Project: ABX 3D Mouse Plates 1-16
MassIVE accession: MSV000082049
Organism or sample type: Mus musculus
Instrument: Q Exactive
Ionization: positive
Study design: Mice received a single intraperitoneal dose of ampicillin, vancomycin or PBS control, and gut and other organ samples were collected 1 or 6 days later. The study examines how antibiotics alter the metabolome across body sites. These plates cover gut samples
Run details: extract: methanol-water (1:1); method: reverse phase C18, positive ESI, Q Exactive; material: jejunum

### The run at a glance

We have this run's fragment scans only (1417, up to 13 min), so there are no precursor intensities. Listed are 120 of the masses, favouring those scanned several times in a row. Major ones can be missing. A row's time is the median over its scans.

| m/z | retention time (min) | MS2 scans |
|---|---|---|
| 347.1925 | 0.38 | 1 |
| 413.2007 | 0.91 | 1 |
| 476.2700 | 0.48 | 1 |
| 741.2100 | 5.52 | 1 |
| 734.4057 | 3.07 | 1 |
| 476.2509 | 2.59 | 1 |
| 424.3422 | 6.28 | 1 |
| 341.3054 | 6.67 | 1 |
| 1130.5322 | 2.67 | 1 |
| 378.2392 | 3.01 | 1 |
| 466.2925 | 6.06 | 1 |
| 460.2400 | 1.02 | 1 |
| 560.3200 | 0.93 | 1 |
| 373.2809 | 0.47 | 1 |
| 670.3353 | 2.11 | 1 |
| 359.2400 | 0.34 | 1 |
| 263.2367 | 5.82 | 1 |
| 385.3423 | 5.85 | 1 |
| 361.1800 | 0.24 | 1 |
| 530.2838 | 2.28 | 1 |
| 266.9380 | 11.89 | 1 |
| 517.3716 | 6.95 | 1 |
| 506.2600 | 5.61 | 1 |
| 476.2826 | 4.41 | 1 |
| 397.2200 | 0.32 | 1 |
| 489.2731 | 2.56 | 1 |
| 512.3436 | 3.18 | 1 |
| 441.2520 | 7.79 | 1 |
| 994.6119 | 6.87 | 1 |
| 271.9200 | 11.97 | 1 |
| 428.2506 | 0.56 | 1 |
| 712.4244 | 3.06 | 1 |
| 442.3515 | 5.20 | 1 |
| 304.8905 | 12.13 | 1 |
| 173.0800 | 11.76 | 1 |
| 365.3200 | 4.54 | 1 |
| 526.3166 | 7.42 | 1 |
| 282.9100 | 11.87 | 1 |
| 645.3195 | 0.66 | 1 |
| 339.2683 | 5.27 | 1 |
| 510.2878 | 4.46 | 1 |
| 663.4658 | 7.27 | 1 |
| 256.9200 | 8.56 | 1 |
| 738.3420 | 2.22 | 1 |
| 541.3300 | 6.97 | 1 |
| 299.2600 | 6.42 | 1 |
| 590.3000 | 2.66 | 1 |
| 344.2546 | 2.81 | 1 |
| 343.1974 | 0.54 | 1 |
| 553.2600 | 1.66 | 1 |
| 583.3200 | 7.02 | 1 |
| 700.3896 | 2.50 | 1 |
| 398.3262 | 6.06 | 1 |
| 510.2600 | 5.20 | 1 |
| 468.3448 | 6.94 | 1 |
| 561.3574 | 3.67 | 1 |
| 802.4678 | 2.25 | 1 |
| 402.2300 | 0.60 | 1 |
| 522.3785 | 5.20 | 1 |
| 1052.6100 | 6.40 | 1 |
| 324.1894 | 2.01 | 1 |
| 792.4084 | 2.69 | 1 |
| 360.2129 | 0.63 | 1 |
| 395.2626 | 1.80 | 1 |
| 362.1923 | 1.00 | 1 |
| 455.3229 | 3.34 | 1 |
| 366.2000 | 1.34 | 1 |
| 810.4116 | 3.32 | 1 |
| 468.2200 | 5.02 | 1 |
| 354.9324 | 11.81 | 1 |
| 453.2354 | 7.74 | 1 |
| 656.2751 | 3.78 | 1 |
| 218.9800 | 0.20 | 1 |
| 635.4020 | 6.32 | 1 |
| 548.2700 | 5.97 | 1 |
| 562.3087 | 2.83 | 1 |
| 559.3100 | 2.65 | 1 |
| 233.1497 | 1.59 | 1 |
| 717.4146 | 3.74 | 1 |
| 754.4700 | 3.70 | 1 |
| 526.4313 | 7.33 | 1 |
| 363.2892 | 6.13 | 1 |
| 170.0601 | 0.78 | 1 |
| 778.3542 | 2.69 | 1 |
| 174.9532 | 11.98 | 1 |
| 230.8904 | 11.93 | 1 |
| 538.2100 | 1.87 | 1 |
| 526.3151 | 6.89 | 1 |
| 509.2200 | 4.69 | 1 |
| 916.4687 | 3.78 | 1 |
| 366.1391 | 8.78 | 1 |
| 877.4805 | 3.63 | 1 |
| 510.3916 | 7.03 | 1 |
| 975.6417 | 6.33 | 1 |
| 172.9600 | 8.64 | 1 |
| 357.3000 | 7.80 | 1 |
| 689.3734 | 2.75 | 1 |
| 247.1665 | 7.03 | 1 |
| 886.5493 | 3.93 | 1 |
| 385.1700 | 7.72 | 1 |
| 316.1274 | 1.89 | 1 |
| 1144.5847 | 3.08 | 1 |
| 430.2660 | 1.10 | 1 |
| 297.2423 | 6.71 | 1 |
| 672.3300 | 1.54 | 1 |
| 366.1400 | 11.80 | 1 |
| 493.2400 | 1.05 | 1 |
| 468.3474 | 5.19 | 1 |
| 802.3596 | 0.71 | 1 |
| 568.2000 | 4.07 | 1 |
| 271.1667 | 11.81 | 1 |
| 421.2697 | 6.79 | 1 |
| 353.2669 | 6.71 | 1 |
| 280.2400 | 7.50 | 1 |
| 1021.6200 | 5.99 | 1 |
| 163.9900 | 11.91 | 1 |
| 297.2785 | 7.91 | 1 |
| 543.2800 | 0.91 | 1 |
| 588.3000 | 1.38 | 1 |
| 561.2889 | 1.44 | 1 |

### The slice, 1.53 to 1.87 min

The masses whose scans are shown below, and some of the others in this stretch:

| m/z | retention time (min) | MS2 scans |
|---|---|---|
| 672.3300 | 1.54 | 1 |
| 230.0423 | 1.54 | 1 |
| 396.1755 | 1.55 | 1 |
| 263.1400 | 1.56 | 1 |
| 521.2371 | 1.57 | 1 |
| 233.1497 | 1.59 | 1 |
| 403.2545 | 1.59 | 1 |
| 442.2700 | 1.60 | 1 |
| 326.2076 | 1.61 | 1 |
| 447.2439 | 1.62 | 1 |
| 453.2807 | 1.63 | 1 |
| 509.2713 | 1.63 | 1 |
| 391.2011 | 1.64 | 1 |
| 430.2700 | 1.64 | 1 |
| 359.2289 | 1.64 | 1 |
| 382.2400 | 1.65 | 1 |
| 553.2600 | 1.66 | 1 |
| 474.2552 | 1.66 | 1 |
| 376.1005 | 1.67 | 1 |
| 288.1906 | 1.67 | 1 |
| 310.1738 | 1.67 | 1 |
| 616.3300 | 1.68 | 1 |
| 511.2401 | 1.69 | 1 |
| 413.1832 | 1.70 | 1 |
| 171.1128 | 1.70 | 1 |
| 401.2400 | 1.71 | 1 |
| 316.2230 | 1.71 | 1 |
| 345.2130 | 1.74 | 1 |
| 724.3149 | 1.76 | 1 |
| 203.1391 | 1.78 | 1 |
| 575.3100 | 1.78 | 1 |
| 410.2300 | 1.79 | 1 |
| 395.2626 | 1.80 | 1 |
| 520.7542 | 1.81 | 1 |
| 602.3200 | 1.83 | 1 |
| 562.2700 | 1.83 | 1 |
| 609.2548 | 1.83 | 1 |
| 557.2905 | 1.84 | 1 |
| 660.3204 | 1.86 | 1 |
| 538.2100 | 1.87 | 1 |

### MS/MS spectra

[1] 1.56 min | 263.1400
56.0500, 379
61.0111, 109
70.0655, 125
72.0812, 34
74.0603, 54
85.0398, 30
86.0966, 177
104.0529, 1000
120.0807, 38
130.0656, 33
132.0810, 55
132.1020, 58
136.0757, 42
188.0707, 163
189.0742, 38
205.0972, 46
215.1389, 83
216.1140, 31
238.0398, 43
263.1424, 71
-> The ion is C14H19N2O3+. This scan alone may not settle the call. Some main peaks are unassigned, so the spectrum may be mixed.

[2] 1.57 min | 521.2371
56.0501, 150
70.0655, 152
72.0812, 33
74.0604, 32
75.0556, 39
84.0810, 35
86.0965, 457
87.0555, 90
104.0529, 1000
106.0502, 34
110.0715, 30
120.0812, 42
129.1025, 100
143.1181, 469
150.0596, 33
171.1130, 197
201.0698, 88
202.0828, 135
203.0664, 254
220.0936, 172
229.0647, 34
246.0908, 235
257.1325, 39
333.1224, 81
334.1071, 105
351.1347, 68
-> C20H37N6O8S+; most likely C20H36N6O8S as [M+H]+. No structure assigned.
Peak formulas, by exact mass: m/z 56.0501 C3H6N+ | m/z 70.0655 C4H8N+ | m/z 86.0965 C5H12N+ | m/z 87.0555 C3H7N2O+ | m/z 104.0529 C4H10NS+ | m/z 120.0812 C8H10N+ | m/z 143.1181 C7H15N2O+ | m/z 171.1130 C8H15N2O2+ | m/z 202.0828 C7H12N3O4+ | m/z 203.0664 C7H11N2O5+ | m/z 220.0936 C7H14N3O5+ | m/z 333.1224 C12H21N4O5S+ | m/z 334.1071 C12H20N3O6S+

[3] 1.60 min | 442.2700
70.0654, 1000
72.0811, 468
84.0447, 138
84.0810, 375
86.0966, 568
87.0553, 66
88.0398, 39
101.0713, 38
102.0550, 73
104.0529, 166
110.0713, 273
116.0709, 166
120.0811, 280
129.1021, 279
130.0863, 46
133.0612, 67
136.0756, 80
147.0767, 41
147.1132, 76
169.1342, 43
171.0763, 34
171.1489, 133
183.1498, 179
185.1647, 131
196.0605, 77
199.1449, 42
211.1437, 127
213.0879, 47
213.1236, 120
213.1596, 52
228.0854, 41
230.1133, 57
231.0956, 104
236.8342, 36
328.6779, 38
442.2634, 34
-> Tentative formulas, best first: C25H36N3O4+ 0.71. If right, neutral C25H35N3O4, [M+H]+. Assuming C25H36N3O4+: peaks explained: 230.1133 C9H16N3O4+, 213.1596 C11H21N2O2+, 213.1236 C10H17N2O3+, 213.0879 C9H13N2O4+, 211.1437 C11H19N2O2+, 199.1449 C10H19N2O2+, 196.0605 C9H10NO4+, 185.1647 C10H21N2O+, 183.1498 C10H19N2O+, 171.1489 C9H19N2O+, 169.1342 C9H17N2O+, 147.1132 C6H15N2O2+, 147.0767 C5H11N2O3+, 136.0756 C8H10NO+, 133.0612 C4H9N2O3+, 130.0863 C6H12NO2+, 120.0811 C8H10N+, 116.0709 C5H10NO2+, 110.0713 C5H8N3+, 102.0550 C4H8NO2+, 87.0553 C3H7N2O+, 86.0966 C5H12N+, 84.0810 C5H10N+, 84.0447 C4H6NO+, 72.0811 C4H10N+, 70.0654 C4H8N+. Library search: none.

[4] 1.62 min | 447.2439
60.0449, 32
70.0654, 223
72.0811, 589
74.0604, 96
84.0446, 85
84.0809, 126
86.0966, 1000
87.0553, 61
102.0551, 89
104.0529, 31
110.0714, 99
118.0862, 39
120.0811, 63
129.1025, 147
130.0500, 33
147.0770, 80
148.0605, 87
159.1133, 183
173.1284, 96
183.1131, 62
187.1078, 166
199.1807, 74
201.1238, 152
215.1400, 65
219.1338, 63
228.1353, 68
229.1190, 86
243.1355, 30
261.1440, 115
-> C19H35N4O8+; most likely C19H34N4O8 as [M+H]+. No structure assigned.
Peak formulas, by exact mass: m/z 70.0654 C4H8N+ | m/z 72.0811 C4H10N+ | m/z 74.0604 C3H8NO+ | m/z 84.0446 C4H6NO+ | m/z 84.0809 C5H10N+ | m/z 86.0966 C5H12N+ | m/z 87.0553 C3H7N2O+ | m/z 102.0551 C4H8NO2+ | m/z 110.0714 C5H8N3+ | m/z 120.0811 C8H10N+ | m/z 147.0770 C5H11N2O3+ | m/z 148.0605 C5H10NO4+ | m/z 159.1133 C7H15N2O2+ | m/z 173.1284 C8H17N2O2+ | m/z 183.1131 C9H15N2O2+ | m/z 187.1078 C8H15N2O3+ | m/z 199.1807 C11H23N2O+ | m/z 201.1238 C9H17N2O3+ | m/z 215.1400 C10H19N2O3+ | m/z 219.1338 C9H19N2O4+ | m/z 228.1353 C10H18N3O3+ | m/z 229.1190 C10H17N2O4+ | m/z 261.1440 C11H21N2O5+

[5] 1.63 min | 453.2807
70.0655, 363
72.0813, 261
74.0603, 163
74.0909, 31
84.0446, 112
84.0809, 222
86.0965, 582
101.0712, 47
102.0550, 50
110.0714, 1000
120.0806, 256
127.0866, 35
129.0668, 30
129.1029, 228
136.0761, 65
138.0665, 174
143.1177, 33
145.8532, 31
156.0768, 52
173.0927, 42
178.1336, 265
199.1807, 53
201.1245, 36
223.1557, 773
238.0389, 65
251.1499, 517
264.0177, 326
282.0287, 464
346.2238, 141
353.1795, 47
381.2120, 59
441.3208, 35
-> Fragments with one fitting formula: 156.0768 C6H10N3O2+, 138.0665 C6H8N3O+, 136.0761 C8H10NO+, 120.0806 C8H10N+, 110.0714 C5H8N3+, 102.0550 C4H8NO2+, 86.0965 C5H12N+, 84.0809 C5H10N+, 84.0446 C4H6NO+, 74.0603 C3H8NO+, 72.0813 C4H10N+, 70.0655 C4H8N+. No confident formula. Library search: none.

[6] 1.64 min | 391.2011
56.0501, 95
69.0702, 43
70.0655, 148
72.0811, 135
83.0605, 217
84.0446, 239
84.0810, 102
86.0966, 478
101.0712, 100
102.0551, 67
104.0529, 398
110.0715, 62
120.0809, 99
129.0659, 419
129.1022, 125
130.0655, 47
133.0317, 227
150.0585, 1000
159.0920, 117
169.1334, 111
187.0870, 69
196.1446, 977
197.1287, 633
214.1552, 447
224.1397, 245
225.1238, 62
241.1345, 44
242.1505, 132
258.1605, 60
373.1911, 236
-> Tentatively Gln-Leu-Met, CSCCC(NC(=O)C(CC(C)C)NC(=O)C(N)CCC(N)=O)C(=O)O or a related isomer (C16H30N4O5S, [M+H]+). Class: Polypeptides.
Candidates for C16H30N4O5S [M+H]+, with the chance of each: Gln-Leu-Met, CSCCC(NC(=O)C(CC(C)C)NC(=O)C(N)CCC(N)=O)C(=O)O, p=18% | Gln-Ile-Met, CCC(C)C(NC(=O)C(N)CCC(N)=O)C(=O)NC(CCSC)C(=O)O, p=14% | something else, p=68%
Peak formulas, by exact mass: m/z 56.0501 C3H6N+ | m/z 69.0702 C5H9+ | m/z 70.0655 C4H8N+ | m/z 72.0811 C4H10N+ | m/z 83.0605 C4H7N2+ | m/z 84.0446 C4H6NO+ | m/z 84.0810 C5H10N+ | m/z 86.0966 C5H12N+ | m/z 101.0712 C4H9N2O+ | m/z 102.0551 C4H8NO2+ | m/z 104.0529 C4H10NS+ | m/z 110.0715 C5H8N3+ | m/z 120.0809 C8H10N+ | m/z 129.0659 C5H9N2O2+ | m/z 130.0655 C9H8N+ | m/z 133.0317 C5H9O2S+ | m/z 150.0585 C5H12NO2S+ | m/z 159.0920 C10H11N2+ | m/z 169.1334 C9H17N2O+ | m/z 187.0870 C11H11N2O+ | m/z 196.1446 C10H18N3O+ | m/z 197.1287 C10H17N2O2+ | m/z 214.1552 C10H20N3O2+ | m/z 224.1397 C11H18N3O2+ | m/z 225.1238 C11H17N2O3+ | m/z 241.1345 C15H17N2O+ | m/z 242.1505 C11H20N3O3+ | m/z 258.1605 C15H20N3O+ | m/z 373.1911 C16H29N4O4S+ loss of H2O

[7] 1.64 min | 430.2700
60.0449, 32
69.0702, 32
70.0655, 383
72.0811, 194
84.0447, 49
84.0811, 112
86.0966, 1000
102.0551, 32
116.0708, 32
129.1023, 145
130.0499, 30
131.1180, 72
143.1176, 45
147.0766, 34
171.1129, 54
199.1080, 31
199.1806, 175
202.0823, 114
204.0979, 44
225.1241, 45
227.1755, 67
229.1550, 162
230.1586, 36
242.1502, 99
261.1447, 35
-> Tentative formulas, best first: C24H36N3O4+ 0.66. If right, neutral C24H35N3O4, [M+H]+. Assuming C24H36N3O4+: fragment formulas: 242.1502 C11H20N3O3+, 229.1550 C11H21N2O3+, 227.1755 C12H23N2O2+, 225.1241 C11H17N2O3+, 204.0979 C7H14N3O4+, 202.0823 C7H12N3O4+, 199.1806 C11H23N2O+, 171.1129 C8H15N2O2+, 143.1176 C7H15N2O+, 131.1180 C6H15N2O+, 86.0966 C5H12N+, 84.0811 C5H10N+, 84.0447 C4H6NO+, 72.0811 C4H10N+, 70.0655 C4H8N+. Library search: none.

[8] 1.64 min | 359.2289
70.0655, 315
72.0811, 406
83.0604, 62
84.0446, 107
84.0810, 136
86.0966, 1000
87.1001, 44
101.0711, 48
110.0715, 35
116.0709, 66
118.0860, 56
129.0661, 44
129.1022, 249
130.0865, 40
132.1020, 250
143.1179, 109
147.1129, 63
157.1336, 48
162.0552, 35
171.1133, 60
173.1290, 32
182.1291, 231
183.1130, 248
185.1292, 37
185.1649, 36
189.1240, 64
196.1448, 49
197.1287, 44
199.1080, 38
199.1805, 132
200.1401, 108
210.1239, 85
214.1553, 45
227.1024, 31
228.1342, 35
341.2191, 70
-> Tentatively Gln-Val-Leu, CC(C)CC(NC(=O)C(NC(=O)C(N)CCC(N)=O)C(C)C)C(=O)O or a related isomer (C16H30N4O5, [M+H]+).
Candidates for C16H30N4O5 [M+H]+, with the chance of each: Gln-Val-Leu, CC(C)CC(NC(=O)C(NC(=O)C(N)CCC(N)=O)C(C)C)C(=O)O, p=18% | Gln-Val-Ile, CCC(C)C(NC(=O)C(NC(=O)C(N)CCC(N)=O)C(C)C)C(=O)O, p=10% | Gln-Leu-Val, CC(C)CC(NC(=O)C(N)CCC(N)=O)C(=O)NC(C(=O)O)C(C)C, p=5% | something else, p=67%
Peak formulas, by exact mass: m/z 70.0655 C4H8N+ | m/z 72.0811 C4H10N+ | m/z 83.0604 C4H7N2+ | m/z 84.0446 C4H6NO+ | m/z 84.0810 C5H10N+ | m/z 86.0966 C5H12N+ | m/z 101.0711 C4H9N2O+ | m/z 116.0709 C5H10NO2+ | m/z 118.0860 C5H12NO2+ | m/z 129.0661 C5H9N2O2+ | m/z 130.0865 C6H12NO2+ | m/z 132.1020 C6H14NO2+ | m/z 143.1179 C7H15N2O+ | m/z 147.1129 C6H15N2O2+ | m/z 157.1336 C8H17N2O+ | m/z 171.1133 C8H15N2O2+ | m/z 182.1291 C9H16N3O+ | m/z 183.1130 C9H15N2O2+ | m/z 189.1240 C8H17N2O3+ | m/z 196.1448 C10H18N3O+ | m/z 197.1287 C10H17N2O2+ | m/z 199.1805 C11H23N2O+ | m/z 200.1401 C9H18N3O2+ | m/z 210.1239 C10H16N3O2+ | m/z 214.1553 C10H20N3O2+ | m/z 341.2191 C16H29N4O4+ loss of H2O

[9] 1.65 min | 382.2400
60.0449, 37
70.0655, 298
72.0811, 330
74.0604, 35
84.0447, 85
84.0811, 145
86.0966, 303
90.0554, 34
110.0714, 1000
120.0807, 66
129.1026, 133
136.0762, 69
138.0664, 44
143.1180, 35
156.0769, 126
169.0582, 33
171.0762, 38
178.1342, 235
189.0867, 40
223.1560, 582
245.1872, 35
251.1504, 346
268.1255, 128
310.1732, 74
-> Fragments with one fitting formula: 156.0769 C6H10N3O2+, 136.0762 C8H10NO+, 120.0807 C8H10N+, 110.0714 C5H8N3+, 86.0966 C5H12N+, 84.0811 C5H10N+, 84.0447 C4H6NO+, 72.0811 C4H10N+, 70.0655 C4H8N+. No confident formula. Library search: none.

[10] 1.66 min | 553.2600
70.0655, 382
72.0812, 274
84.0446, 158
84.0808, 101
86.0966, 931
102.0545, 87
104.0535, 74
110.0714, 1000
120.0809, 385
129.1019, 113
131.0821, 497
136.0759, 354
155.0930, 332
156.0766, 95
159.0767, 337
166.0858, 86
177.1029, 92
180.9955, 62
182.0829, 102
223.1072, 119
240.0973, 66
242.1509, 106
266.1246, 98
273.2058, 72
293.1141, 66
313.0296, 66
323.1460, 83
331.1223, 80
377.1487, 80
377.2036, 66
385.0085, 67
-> Fragments with one fitting formula: 159.0767 C6H11N2O3+, 156.0766 C6H10N3O2+, 155.0930 C6H11N4O+, 136.0759 C8H10NO+, 131.0821 C5H11N2O2+, 120.0809 C8H10N+, 110.0714 C5H8N3+, 102.0545 C4H8NO2+, 86.0966 C5H12N+, 84.0808 C5H10N+, 84.0446 C4H6NO+, 72.0812 C4H10N+, 70.0655 C4H8N+. No confident formula. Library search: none.

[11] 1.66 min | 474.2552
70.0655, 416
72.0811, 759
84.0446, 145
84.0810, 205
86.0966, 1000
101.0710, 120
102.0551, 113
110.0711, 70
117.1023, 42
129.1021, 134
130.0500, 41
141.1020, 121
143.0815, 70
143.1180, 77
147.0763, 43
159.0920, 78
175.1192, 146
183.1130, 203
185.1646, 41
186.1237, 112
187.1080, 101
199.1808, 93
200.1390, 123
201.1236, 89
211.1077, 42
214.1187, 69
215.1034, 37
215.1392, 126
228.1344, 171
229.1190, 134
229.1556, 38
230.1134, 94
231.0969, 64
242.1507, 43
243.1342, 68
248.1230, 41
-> C20H36N5O8+; most likely C20H35N5O8 as [M+H]+. No structure assigned.
Peak formulas, by exact mass: m/z 70.0655 C4H8N+ | m/z 72.0811 C4H10N+ | m/z 84.0446 C4H6NO+ | m/z 84.0810 C5H10N+ | m/z 86.0966 C5H12N+ | m/z 101.0710 C4H9N2O+ | m/z 102.0551 C4H8NO2+ | m/z 110.0711 C5H8N3+ | m/z 117.1023 C5H13N2O+ | m/z 130.0500 C5H8NO3+ | m/z 141.1020 C7H13N2O+ | m/z 143.0815 C6H11N2O2+ | m/z 143.1180 C7H15N2O+ | m/z 147.0763 C5H11N2O3+ | m/z 159.0920 C10H11N2+ | m/z 175.1192 C6H15N4O2+ | m/z 183.1130 C9H15N2O2+ | m/z 185.1646 C10H21N2O+ | m/z 186.1237 C8H16N3O2+ | m/z 187.1080 C8H15N2O3+ | m/z 199.1808 C11H23N2O+ | m/z 200.1390 C9H18N3O2+ | m/z 201.1236 C9H17N2O3+ | m/z 211.1077 C10H15N2O3+ | m/z 214.1187 C9H16N3O3+ | m/z 215.1392 C10H19N2O3+ | m/z 228.1344 C10H18N3O3+ | m/z 229.1190 C10H17N2O4+ | m/z 230.1134 C9H16N3O4+ | m/z 231.0969 C9H15N2O5+ | m/z 242.1507 C11H20N3O3+ | m/z 243.1342 C11H19N2O4+

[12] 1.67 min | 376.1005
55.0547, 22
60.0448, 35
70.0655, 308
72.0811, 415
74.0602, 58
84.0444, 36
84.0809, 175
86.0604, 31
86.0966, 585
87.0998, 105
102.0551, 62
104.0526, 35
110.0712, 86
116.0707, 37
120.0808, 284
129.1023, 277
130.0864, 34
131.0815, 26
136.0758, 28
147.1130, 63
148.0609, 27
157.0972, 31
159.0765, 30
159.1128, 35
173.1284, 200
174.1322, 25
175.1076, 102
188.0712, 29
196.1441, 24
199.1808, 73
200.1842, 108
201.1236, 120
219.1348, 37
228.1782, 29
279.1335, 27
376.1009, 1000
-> Fragments with one fitting formula: 173.1284 C8H17N2O2+, 159.1128 C7H15N2O2+, 159.0765 C6H11N2O3+, 157.0972 C7H13N2O2+, 147.1130 C6H15N2O2+, 130.0864 C6H12NO2+, 120.0808 C8H10N+, 116.0707 C5H10NO2+, 110.0712 C5H8N3+, 102.0551 C4H8NO2+, 86.0966 C5H12N+, 86.0604 C4H8NO+, 84.0809 C5H10N+, 84.0444 C4H6NO+, 74.0602 C3H8NO+, 72.0811 C4H10N+, 70.0655 C4H8N+, 60.0448 C2H6NO+. No confident formula. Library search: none.

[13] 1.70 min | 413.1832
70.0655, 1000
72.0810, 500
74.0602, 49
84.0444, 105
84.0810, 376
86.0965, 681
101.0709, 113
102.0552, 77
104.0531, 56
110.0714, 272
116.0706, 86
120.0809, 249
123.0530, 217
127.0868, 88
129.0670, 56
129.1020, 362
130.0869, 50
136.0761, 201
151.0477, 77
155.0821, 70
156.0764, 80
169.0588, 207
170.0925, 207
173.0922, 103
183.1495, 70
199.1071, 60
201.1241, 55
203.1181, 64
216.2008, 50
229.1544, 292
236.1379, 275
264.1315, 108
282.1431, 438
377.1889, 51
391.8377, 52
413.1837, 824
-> Comes out with scan 6, and the two masses fit one molecule, C16H30N4O5S, as [M+H]+ there and [M+Na]+ here. Tentatively Gln-Leu-Met, CSCCC(NC(=O)C(CC(C)C)NC(=O)C(N)CCC(N)=O)C(=O)O or a related isomer (C16H30N4O5S, [M+Na]+). Class: Polypeptides. This ion alone may not settle the call.
Peak formulas, by exact mass: m/z 70.0655 C4H8N+ | m/z 72.0810 C4H10N+ | m/z 74.0602 C3H8NO+ | m/z 84.0444 C4H6NO+ | m/z 84.0810 C5H10N+ | m/z 86.0965 C5H12N+ | m/z 101.0709 C4H9N2O+ | m/z 102.0552 C4H8NO2+ | m/z 104.0531 C4H10NS+ | m/z 110.0714 C5H8N3+ | m/z 116.0706 C5H10NO2+ | m/z 120.0809 C8H10N+ | m/z 123.0530 C4H8N2NaO+ | m/z 127.0868 C6H11N2O+ | m/z 130.0869 C6H12NO2+ | m/z 136.0761 C8H10NO+ | m/z 151.0477 C5H8N2NaO2+ | m/z 155.0821 C7H11N2O2+ | m/z 156.0764 C6H10N3O2+ | m/z 169.0588 C5H10N2NaO3+ | m/z 170.0925 C7H12N3O2+ | m/z 173.0922 C7H13N2O3+ | m/z 183.1495 C10H19N2O+ | m/z 199.1071 C9H15N2O3+ | m/z 201.1241 C9H17N2O3+ | m/z 203.1181 C12H15N2O+ | m/z 229.1544 C11H21N2O3+ | m/z 236.1379 C10H19N3NaO2+ | m/z 264.1315 C11H19N3NaO3+ | m/z 282.1431 C11H21N3NaO4+ | m/z 413.1837 C16H30N4NaO5S+ (precursor)

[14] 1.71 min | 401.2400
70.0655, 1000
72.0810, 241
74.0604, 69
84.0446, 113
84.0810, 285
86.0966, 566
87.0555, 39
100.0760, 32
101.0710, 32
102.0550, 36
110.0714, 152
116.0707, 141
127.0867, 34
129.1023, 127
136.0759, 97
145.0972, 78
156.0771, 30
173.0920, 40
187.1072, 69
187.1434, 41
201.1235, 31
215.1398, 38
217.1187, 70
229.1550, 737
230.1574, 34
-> C18H33N4O6+; most likely C18H32N4O6 as [M+H]+. No structure assigned.
Peak formulas, by exact mass: m/z 70.0655 C4H8N+ | m/z 72.0810 C4H10N+ | m/z 74.0604 C3H8NO+ | m/z 84.0446 C4H6NO+ | m/z 84.0810 C5H10N+ | m/z 86.0966 C5H12N+ | m/z 110.0714 C5H8N3+ | m/z 116.0707 C5H10NO2+ | m/z 136.0759 C8H10NO+ | m/z 145.0972 C6H13N2O2+ | m/z 187.1072 C8H15N2O3+ | m/z 187.1434 C9H19N2O2+ | m/z 217.1187 C9H17N2O4+ | m/z 229.1550 C11H21N2O3+

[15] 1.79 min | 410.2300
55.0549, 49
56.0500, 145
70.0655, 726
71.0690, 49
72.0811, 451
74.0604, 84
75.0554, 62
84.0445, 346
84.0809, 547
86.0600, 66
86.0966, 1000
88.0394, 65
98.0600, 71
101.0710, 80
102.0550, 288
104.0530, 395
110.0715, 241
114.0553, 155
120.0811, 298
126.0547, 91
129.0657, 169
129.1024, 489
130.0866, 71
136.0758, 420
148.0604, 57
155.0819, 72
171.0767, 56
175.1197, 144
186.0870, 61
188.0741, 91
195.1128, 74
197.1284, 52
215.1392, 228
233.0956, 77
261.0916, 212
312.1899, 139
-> Fragments with one fitting formula: 171.0767 C7H11N2O3+, 155.0819 C7H11N2O2+, 136.0758 C8H10NO+, 130.0866 C6H12NO2+, 129.0657 C5H9N2O2+, 120.0811 C8H10N+, 114.0553 C5H8NO2+, 110.0715 C5H8N3+, 102.0550 C4H8NO2+, 101.0710 C4H9N2O+, 98.0600 C5H8NO+, 88.0394 C3H6NO2+, 86.0966 C5H12N+, 86.0600 C4H8NO+, 84.0809 C5H10N+, 84.0445 C4H6NO+, 75.0554 C2H7N2O+, 74.0604 C3H8NO+, 72.0811 C4H10N+, 70.0655 C4H8N+, 56.0500 C3H6N+. No confident formula. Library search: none.

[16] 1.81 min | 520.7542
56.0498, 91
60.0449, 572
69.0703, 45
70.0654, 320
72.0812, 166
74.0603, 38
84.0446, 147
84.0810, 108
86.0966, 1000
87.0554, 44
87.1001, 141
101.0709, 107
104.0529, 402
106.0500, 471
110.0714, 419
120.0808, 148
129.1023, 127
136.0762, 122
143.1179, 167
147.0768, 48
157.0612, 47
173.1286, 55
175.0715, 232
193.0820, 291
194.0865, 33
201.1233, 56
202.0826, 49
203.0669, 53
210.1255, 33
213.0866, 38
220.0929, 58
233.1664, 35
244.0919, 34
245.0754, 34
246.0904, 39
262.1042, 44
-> Fragments with one fitting formula: 173.1286 C8H17N2O2+, 143.1179 C7H15N2O+, 136.0762 C8H10NO+, 120.0808 C8H10N+, 110.0714 C5H8N3+, 106.0500 C3H8NO3+, 101.0709 C4H9N2O+, 86.0966 C5H12N+, 84.0810 C5H10N+, 84.0446 C4H6NO+, 72.0812 C4H10N+, 70.0654 C4H8N+, 60.0449 C2H6NO+, 56.0498 C3H6N+. No confident formula. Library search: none.

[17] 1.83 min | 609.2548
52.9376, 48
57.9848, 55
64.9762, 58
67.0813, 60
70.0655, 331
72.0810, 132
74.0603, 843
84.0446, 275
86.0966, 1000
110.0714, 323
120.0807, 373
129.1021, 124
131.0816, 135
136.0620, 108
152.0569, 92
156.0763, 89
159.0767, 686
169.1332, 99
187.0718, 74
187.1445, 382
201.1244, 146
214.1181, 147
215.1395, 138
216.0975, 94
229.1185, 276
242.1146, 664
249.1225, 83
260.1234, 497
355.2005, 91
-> Ion formula probably C23H41N6O11S+.
Peak formulas, by exact mass: m/z 70.0655 C4H8N+ | m/z 72.0810 C4H10N+ | m/z 74.0603 C3H8NO+ | m/z 84.0446 C4H6NO+ | m/z 86.0966 C5H12N+ | m/z 110.0714 C5H8N3+ | m/z 120.0807 C8H10N+ | m/z 131.0816 C5H11N2O2+ | m/z 136.0620 C5H6N5+ | m/z 152.0569 C5H6N5O+ | m/z 156.0763 C6H10N3O2+ | m/z 159.0767 C6H11N2O3+ | m/z 169.1332 C9H17N2O+ | m/z 187.1445 C9H19N2O2+ | m/z 201.1244 C9H17N2O3+ | m/z 214.1181 C9H16N3O3+ | m/z 215.1395 C10H19N2O3+ | m/z 216.0975 C8H14N3O4+ | m/z 229.1185 C10H17N2O4+ | m/z 242.1146 C10H16N3O4+

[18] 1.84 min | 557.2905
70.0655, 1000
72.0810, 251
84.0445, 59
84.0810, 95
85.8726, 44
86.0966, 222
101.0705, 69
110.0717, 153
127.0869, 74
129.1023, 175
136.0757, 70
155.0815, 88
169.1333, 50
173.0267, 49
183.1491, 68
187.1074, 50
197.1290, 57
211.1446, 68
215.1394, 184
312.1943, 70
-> Fragments with one fitting formula: 155.0815 C7H11N2O2+, 136.0757 C8H10NO+, 127.0869 C6H11N2O+, 101.0705 C4H9N2O+, 86.0966 C5H12N+, 84.0810 C5H10N+, 84.0445 C4H6NO+, 72.0810 C4H10N+, 70.0655 C4H8N+. No confident formula. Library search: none.

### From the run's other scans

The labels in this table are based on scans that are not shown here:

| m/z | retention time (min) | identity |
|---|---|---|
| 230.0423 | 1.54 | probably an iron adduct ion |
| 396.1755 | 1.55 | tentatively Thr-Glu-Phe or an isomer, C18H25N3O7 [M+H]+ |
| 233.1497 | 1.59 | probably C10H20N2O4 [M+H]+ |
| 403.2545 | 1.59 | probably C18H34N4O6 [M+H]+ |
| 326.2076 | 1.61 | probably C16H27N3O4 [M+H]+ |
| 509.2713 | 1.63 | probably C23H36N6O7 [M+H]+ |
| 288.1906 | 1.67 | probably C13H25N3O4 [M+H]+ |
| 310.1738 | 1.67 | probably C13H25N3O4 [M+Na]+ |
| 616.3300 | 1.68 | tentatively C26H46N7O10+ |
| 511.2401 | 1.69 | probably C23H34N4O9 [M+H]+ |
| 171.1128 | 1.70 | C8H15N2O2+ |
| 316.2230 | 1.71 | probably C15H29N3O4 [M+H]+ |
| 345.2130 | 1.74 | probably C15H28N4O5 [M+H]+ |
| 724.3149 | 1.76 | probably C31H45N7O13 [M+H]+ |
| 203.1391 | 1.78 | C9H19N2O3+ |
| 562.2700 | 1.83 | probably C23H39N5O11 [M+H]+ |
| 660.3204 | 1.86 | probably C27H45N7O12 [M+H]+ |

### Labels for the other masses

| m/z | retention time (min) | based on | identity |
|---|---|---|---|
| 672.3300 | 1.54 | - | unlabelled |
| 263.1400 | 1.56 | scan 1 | probably C14H19N2O3+ (the spectrum may be mixed) |
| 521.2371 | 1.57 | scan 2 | probably C20H36N6O8S [M+H]+ |
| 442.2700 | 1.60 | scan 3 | unlabelled |
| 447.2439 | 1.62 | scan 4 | probably C19H34N4O8 [M+H]+ |
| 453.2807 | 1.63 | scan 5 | unlabelled |
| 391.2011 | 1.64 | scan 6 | tentatively Gln-Leu-Met or an isomer, C16H30N4O5S [M+H]+ |
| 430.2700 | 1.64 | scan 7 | unlabelled |
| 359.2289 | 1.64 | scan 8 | tentatively Gln-Val-Leu or an isomer, C16H30N4O5 [M+H]+ |
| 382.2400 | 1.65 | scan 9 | unlabelled |
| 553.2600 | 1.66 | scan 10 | unlabelled |
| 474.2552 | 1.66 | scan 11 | probably C20H35N5O8 [M+H]+ |
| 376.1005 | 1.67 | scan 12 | unlabelled |
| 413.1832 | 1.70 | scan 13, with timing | probably [M+Na]+ of the molecule that gives 391.2011 (tentatively Gln-Leu-Met or an isomer) |
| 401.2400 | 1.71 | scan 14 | probably C18H32N4O6 [M+H]+ |
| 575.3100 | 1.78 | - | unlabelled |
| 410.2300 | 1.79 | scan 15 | unlabelled |
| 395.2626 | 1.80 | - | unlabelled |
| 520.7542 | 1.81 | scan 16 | unlabelled |
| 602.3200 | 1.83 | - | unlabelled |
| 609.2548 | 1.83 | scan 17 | tentatively C23H41N6O11S+ |
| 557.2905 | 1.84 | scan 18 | unlabelled |
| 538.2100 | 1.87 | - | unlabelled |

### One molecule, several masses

- At 1.64 min, 2 masses probably come from one molecule, tentatively Gln-Leu-Met or an isomer (C16H30N4O5S): 391.2011 [M+H]+ and 413.1832 [M+Na]+.